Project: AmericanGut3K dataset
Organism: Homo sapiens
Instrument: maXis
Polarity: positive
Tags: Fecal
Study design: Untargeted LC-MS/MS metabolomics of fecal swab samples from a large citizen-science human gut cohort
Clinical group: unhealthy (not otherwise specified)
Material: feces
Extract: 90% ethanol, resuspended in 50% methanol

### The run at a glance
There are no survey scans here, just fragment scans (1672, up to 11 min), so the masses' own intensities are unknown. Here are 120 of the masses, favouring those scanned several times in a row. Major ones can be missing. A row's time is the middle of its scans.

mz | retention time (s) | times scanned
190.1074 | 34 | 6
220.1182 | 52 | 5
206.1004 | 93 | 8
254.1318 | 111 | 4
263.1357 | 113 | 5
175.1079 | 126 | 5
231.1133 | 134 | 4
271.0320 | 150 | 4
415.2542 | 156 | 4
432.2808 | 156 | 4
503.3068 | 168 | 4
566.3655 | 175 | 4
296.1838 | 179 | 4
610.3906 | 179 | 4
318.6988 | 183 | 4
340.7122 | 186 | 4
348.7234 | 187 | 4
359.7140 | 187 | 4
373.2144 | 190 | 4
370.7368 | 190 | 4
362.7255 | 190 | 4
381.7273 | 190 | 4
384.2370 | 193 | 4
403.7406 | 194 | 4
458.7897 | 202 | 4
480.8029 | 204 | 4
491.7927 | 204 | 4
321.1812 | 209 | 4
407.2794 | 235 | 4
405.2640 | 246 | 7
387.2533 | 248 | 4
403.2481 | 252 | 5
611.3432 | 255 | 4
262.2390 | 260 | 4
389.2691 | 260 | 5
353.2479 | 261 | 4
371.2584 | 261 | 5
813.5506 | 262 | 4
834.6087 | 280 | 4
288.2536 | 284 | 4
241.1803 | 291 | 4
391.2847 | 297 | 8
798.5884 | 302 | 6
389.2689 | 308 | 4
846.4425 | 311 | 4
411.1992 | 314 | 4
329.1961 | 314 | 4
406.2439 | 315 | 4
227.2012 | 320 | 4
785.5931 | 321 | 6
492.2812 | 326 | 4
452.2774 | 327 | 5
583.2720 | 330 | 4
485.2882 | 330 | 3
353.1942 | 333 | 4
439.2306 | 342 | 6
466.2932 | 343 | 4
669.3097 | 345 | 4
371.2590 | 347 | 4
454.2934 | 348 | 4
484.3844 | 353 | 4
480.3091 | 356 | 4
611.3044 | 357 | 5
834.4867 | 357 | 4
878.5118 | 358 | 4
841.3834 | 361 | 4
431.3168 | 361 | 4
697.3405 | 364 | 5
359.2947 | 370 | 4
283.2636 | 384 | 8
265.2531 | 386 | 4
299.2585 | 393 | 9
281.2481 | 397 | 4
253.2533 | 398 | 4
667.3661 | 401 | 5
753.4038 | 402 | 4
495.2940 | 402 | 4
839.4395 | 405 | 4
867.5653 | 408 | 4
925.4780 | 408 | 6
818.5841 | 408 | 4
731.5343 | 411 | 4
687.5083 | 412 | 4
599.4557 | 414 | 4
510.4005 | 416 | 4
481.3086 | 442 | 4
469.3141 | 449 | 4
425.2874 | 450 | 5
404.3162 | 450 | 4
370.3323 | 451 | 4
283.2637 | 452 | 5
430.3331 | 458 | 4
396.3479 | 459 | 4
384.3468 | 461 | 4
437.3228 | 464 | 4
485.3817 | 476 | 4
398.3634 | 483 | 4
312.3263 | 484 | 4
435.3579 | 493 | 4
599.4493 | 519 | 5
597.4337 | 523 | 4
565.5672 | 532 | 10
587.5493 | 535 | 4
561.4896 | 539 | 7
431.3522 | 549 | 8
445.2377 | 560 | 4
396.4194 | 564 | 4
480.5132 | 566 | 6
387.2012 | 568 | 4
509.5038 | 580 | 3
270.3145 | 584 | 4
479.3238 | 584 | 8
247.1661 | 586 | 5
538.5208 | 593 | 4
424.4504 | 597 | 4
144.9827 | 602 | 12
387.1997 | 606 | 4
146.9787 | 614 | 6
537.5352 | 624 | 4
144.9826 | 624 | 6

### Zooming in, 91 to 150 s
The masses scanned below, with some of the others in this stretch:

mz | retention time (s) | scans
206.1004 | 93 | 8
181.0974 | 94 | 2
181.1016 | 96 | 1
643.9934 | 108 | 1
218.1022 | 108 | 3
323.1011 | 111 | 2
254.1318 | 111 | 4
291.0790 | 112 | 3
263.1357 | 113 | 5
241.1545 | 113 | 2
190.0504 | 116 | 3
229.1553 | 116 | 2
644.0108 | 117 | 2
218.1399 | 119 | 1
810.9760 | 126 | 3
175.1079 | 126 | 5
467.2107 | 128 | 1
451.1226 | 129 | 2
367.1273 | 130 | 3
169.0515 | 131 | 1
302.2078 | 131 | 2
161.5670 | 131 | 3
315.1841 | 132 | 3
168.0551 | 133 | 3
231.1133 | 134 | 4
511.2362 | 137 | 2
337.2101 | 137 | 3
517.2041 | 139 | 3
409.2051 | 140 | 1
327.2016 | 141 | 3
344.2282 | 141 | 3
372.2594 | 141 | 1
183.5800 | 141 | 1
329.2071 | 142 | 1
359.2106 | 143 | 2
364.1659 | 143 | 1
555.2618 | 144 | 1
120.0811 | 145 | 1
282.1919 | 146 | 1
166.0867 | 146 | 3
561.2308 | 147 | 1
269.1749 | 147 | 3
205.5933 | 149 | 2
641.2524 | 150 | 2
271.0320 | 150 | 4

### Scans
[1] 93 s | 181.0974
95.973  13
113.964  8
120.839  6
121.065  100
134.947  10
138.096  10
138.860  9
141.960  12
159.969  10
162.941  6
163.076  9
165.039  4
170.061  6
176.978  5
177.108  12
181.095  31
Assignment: Tentative composition C9H13N2O2+. Estimated probability 0.77.
Fragment ions: m/z 121.065 C8H9O+; m/z 181.095 C9H13N2O2+ precursor

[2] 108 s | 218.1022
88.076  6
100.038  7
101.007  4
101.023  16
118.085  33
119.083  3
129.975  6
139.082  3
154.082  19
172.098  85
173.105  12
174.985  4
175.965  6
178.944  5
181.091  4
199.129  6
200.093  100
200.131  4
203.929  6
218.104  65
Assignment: Losses from the precursor: H2O to 200.093, CH2O2 to 172.098. Formula: undetermined. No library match.

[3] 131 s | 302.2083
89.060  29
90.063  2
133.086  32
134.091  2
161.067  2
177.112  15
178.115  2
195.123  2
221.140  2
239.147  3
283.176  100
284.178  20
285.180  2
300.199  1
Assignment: Small ions: 133.086 C6H13O3+, 89.060 C4H9O2+. Formula: undetermined. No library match.

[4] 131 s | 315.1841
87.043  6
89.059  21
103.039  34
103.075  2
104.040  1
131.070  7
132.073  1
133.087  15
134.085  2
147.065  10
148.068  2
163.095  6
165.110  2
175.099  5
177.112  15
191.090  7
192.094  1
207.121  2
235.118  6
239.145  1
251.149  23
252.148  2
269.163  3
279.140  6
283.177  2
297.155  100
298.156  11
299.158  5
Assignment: Reads as magnesium adduct ion (MgC15H31O3S+). Estimated probability 0.50.

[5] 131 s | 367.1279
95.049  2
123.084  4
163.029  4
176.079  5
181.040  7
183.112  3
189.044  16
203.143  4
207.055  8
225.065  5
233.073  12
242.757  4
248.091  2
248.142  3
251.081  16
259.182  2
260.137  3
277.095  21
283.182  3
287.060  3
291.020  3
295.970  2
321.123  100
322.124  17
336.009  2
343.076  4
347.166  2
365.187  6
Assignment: C20H19N2O5+; most likely C20H18N2O5 as [M+H]+. No structure assigned. This scan alone may not settle the call. Estimated probability 0.72.
Fragment ions: m/z 207.055 C13H7N2O+; m/z 251.081 C15H11N2O2+; m/z 277.095 C14H15NO5+•; m/z 321.123 C19H17N2O3+

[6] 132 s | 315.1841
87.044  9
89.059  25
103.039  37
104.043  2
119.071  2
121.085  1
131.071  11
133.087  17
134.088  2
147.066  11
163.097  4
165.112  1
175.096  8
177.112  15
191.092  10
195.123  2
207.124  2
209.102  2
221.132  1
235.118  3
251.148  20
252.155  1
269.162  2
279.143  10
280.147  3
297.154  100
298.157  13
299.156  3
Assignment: Reads as magnesium adduct ion (MgC15H31O3S+). Estimated probability 0.50.

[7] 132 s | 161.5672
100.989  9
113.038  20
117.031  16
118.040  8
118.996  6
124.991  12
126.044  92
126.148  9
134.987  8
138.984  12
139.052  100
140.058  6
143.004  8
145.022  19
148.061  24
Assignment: Formula: undetermined. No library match.

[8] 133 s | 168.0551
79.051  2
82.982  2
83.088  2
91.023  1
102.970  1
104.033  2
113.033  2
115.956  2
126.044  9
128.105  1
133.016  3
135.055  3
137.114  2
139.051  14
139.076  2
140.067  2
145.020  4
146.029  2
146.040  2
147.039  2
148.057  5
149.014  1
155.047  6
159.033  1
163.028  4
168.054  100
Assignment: Losses from the precursor: C2H2O to 126.044. Small ions: 139.051 C6H7N2O2+. Formula: undetermined. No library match.

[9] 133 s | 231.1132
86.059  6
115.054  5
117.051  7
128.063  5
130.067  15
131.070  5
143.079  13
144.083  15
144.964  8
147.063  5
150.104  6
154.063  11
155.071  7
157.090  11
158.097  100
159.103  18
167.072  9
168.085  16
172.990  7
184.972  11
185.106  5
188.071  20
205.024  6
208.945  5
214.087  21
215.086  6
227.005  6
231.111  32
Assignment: Tentatively Tetrahydroharman-3-carboxylic acid, CC1NC(C(=O)O)Cc2c1[nH]c1ccccc21 (C13H14N2O2, [M+H]+). This scan alone may not settle the call. Estimated probability 0.68.
Fragment ions: m/z 86.059 C4H8NO+; m/z 115.054 C9H7+; m/z 158.097 C11H12N+; m/z 188.071 C11H10NO2+; m/z 214.087 C13H12NO2+; m/z 231.111 C13H15N2O2+ precursor
Ranked candidates for C13H14N2O2 [M+H]+: Tetrahydroharman-3-carboxylic acid, CC1NC(C(=O)O)Cc2c1[nH]c1ccccc21 0.68; CC1c2c([nH]c3ccccc23)CNC1C(=O)O 0.03; something else 0.29

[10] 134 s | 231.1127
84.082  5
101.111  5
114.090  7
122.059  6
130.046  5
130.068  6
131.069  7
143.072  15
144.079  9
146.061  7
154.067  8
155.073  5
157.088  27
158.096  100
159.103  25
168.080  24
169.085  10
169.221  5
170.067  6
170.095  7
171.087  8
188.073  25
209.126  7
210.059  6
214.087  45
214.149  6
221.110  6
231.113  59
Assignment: [M+H]+ of C13H14N2O2, probably Tetrahydroharman-3-carboxylic acid, CC1NC(C(=O)O)Cc2c1[nH]c1ccccc21. Estimated probability 0.77. Likely class: Harmala alkaloids. This scan alone may not settle the call.
Fragment ions: m/z 84.082 C5H10N+; m/z 143.072 C10H9N+•; m/z 146.061 C9H8NO+; m/z 157.088 C11H11N+•; m/z 158.096 C11H12N+; m/z 159.103 C11H13N+•; m/z 214.087 C13H12NO2+; m/z 231.113 C13H15N2O2+ precursor
Ranked candidates for C13H14N2O2 [M+H]+: Tetrahydroharman-3-carboxylic acid, CC1NC(C(=O)O)Cc2c1[nH]c1ccccc21 0.77; something else 0.23

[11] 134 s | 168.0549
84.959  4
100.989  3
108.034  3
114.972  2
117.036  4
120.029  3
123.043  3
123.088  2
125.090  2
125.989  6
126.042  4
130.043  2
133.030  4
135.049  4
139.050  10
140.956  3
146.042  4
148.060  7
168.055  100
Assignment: Losses from the precursor: C2H4O2 to 108.034. Small ions: 139.050 C6H7N2O2+. Formula: undetermined. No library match.

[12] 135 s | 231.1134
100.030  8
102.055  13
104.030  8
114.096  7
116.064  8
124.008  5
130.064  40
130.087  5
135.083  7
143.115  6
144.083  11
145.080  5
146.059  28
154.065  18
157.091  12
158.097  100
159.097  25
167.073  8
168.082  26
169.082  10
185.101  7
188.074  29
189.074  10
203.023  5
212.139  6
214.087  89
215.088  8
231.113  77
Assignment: [M+H]+ of C13H14N2O2, probably Tetrahydroharman-3-carboxylic acid, CC1NC(C(=O)O)Cc2c1[nH]c1ccccc21. Estimated probability 0.77. Likely class: Harmala alkaloids. This scan alone may not settle the call.
Fragment ions: m/z 102.055 C4H8NO2+; m/z 130.064 C9H8N+ indolylmethyl (quinolinium); m/z 154.065 C11H8N+; m/z 158.097 C11H12N+; m/z 214.087 C13H12NO2+; m/z 231.113 C13H15N2O2+ precursor
Ranked candidates for C13H14N2O2 [M+H]+: Tetrahydroharman-3-carboxylic acid, CC1NC(C(=O)O)Cc2c1[nH]c1ccccc21 0.77; something else 0.23

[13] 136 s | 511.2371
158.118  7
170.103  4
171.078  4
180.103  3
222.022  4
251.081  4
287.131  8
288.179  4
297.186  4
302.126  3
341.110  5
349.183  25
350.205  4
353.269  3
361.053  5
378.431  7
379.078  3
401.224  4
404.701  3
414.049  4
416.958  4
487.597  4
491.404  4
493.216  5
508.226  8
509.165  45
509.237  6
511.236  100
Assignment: Tentative composition C20H40NaO13+. Another ion of the same compound would help confirm this.

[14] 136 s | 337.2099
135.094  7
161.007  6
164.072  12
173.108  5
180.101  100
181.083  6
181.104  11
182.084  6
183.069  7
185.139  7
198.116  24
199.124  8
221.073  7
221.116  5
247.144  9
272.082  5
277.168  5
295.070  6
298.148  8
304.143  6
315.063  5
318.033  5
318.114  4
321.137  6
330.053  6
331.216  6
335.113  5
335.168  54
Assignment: Composition C16H30N2NaO4+; not identified further. This scan alone may not settle the call.

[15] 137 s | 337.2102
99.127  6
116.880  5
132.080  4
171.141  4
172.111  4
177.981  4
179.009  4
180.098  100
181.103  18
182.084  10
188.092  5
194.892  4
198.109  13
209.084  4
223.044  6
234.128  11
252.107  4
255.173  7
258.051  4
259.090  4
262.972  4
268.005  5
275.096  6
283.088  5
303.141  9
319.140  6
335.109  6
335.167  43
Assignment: Composition C16H30N2NaO4+; not identified further. This scan alone may not settle the call.

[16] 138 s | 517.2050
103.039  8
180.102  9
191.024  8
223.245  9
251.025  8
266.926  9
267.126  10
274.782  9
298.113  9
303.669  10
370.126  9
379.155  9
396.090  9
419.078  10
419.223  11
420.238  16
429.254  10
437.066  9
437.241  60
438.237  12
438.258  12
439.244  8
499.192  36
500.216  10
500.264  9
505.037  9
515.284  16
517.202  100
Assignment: Tentative composition C25H34NaO10+.

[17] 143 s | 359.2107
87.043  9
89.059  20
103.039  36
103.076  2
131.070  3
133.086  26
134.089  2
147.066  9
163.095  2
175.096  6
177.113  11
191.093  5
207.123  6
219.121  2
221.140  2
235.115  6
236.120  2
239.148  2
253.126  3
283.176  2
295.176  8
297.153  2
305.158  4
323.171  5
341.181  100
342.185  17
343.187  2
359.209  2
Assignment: Reads as magnesium adduct ion (MgC17H35O4S+). Estimated probability 0.81.

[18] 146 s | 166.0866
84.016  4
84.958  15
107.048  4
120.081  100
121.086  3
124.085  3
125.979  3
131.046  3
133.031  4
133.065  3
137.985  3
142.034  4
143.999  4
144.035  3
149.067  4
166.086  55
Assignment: Composition C9H12NO2+; not identified further. This scan alone may not settle the call. Estimated probability 0.97.
Fragment ions: m/z 120.081 C8H10N+; m/z 166.086 C9H12NO2+ precursor

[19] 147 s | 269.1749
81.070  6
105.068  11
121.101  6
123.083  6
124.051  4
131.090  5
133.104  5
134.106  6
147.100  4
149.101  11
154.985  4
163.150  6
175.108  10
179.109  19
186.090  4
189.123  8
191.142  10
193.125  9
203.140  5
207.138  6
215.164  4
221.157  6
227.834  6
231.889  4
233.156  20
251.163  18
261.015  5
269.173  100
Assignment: Losses from the precursor: H2O to 251.163. Small ions: 121.101 C9H13+, 81.070 C6H9+. Formula: undetermined. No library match.

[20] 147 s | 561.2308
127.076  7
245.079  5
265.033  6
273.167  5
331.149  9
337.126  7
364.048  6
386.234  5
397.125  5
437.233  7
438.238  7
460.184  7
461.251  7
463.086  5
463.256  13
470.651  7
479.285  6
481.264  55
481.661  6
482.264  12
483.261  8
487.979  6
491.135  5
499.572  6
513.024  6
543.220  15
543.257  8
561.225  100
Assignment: Losses from the precursor: H2O to 543.220, HPO3 to 481.264. Formula: undetermined. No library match.

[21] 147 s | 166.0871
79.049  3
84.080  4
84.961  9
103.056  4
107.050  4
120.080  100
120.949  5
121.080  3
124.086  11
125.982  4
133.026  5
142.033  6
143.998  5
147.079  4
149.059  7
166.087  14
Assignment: Tentative composition C9H12NO2+. This scan alone may not settle the call. Estimated probability 0.76.
Fragment ions: m/z 120.080 C8H10N+; m/z 149.059 C9H9O2+; m/z 166.087 C9H12NO2+ precursor
Ranked candidates: Cinnamic acid, O=C(O)C=Cc1ccccc1 as [M+NH4]+ 0.24; Phenylalanine, NC(Cc1ccccc1)C(=O)O as [M+H]+ 0.06; something else 0.70

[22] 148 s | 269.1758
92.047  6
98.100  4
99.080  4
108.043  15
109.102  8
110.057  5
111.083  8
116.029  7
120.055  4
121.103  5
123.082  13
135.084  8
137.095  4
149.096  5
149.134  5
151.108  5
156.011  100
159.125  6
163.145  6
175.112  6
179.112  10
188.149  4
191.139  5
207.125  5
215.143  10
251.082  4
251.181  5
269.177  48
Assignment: Composition C15H25O4+; not identified further. This scan alone may not settle the call. Much of the strong signal is not assigned to this ion.

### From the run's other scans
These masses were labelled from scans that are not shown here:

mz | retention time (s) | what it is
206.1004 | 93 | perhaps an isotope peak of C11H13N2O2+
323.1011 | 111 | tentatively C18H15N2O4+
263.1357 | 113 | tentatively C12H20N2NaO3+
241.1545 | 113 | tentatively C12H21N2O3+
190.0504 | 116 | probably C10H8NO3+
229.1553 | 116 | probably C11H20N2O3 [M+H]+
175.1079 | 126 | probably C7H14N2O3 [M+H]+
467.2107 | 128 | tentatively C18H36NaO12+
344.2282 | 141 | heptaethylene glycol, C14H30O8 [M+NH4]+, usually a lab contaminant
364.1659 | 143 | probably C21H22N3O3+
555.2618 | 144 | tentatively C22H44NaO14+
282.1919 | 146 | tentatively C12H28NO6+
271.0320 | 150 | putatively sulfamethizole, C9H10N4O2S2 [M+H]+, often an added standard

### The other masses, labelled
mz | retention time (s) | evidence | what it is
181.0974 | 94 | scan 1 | tentatively C9H13N2O2+
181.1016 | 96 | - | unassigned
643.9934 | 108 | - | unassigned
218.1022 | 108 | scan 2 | unassigned
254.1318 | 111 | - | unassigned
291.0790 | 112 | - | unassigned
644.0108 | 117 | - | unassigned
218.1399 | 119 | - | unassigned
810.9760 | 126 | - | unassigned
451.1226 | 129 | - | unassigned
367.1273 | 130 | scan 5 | probably C20H18N2O5 [M+H]+
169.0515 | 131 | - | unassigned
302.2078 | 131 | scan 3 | unassigned
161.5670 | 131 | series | probably an ethoxylated polymer, in a series with steps of C2H4O
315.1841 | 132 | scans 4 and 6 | probably a magnesium adduct ion, in a PEG-type series, so probably a contaminant
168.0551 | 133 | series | probably an ethoxylated polymer, in a series with steps of C2H4O
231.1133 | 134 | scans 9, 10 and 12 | likely Tetrahydroharman-3-carboxylic acid, C13H14N2O2 [M+H]+
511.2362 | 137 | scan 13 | tentatively C20H40NaO13+
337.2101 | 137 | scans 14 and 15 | probably C16H30N2NaO4+
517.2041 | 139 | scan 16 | tentatively C25H34NaO10+
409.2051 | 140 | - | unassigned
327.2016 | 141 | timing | probably [M+H]+ of the molecule that gives 344.2282 (heptaethylene glycol), usually a lab contaminant
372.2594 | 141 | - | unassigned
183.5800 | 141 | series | probably an ethoxylated polymer, in a series with steps of C2H4O
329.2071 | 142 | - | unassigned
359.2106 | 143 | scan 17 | probably a magnesium adduct ion, in a PEG-type series, so probably a contaminant
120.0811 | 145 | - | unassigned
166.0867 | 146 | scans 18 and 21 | probably C9H12NO2+
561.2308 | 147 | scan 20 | unassigned
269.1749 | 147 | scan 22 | probably C15H25O4+ (the spectrum may be mixed)
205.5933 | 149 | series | probably an ethoxylated polymer, in a series with steps of C2H4O
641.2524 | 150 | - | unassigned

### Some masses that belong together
- At 141 s, 2 masses probably come from one molecule, heptaethylene glycol (C14H30O8), usually a lab contaminant: 344.2282 [M+NH4]+ and 327.2016 [M+H]+.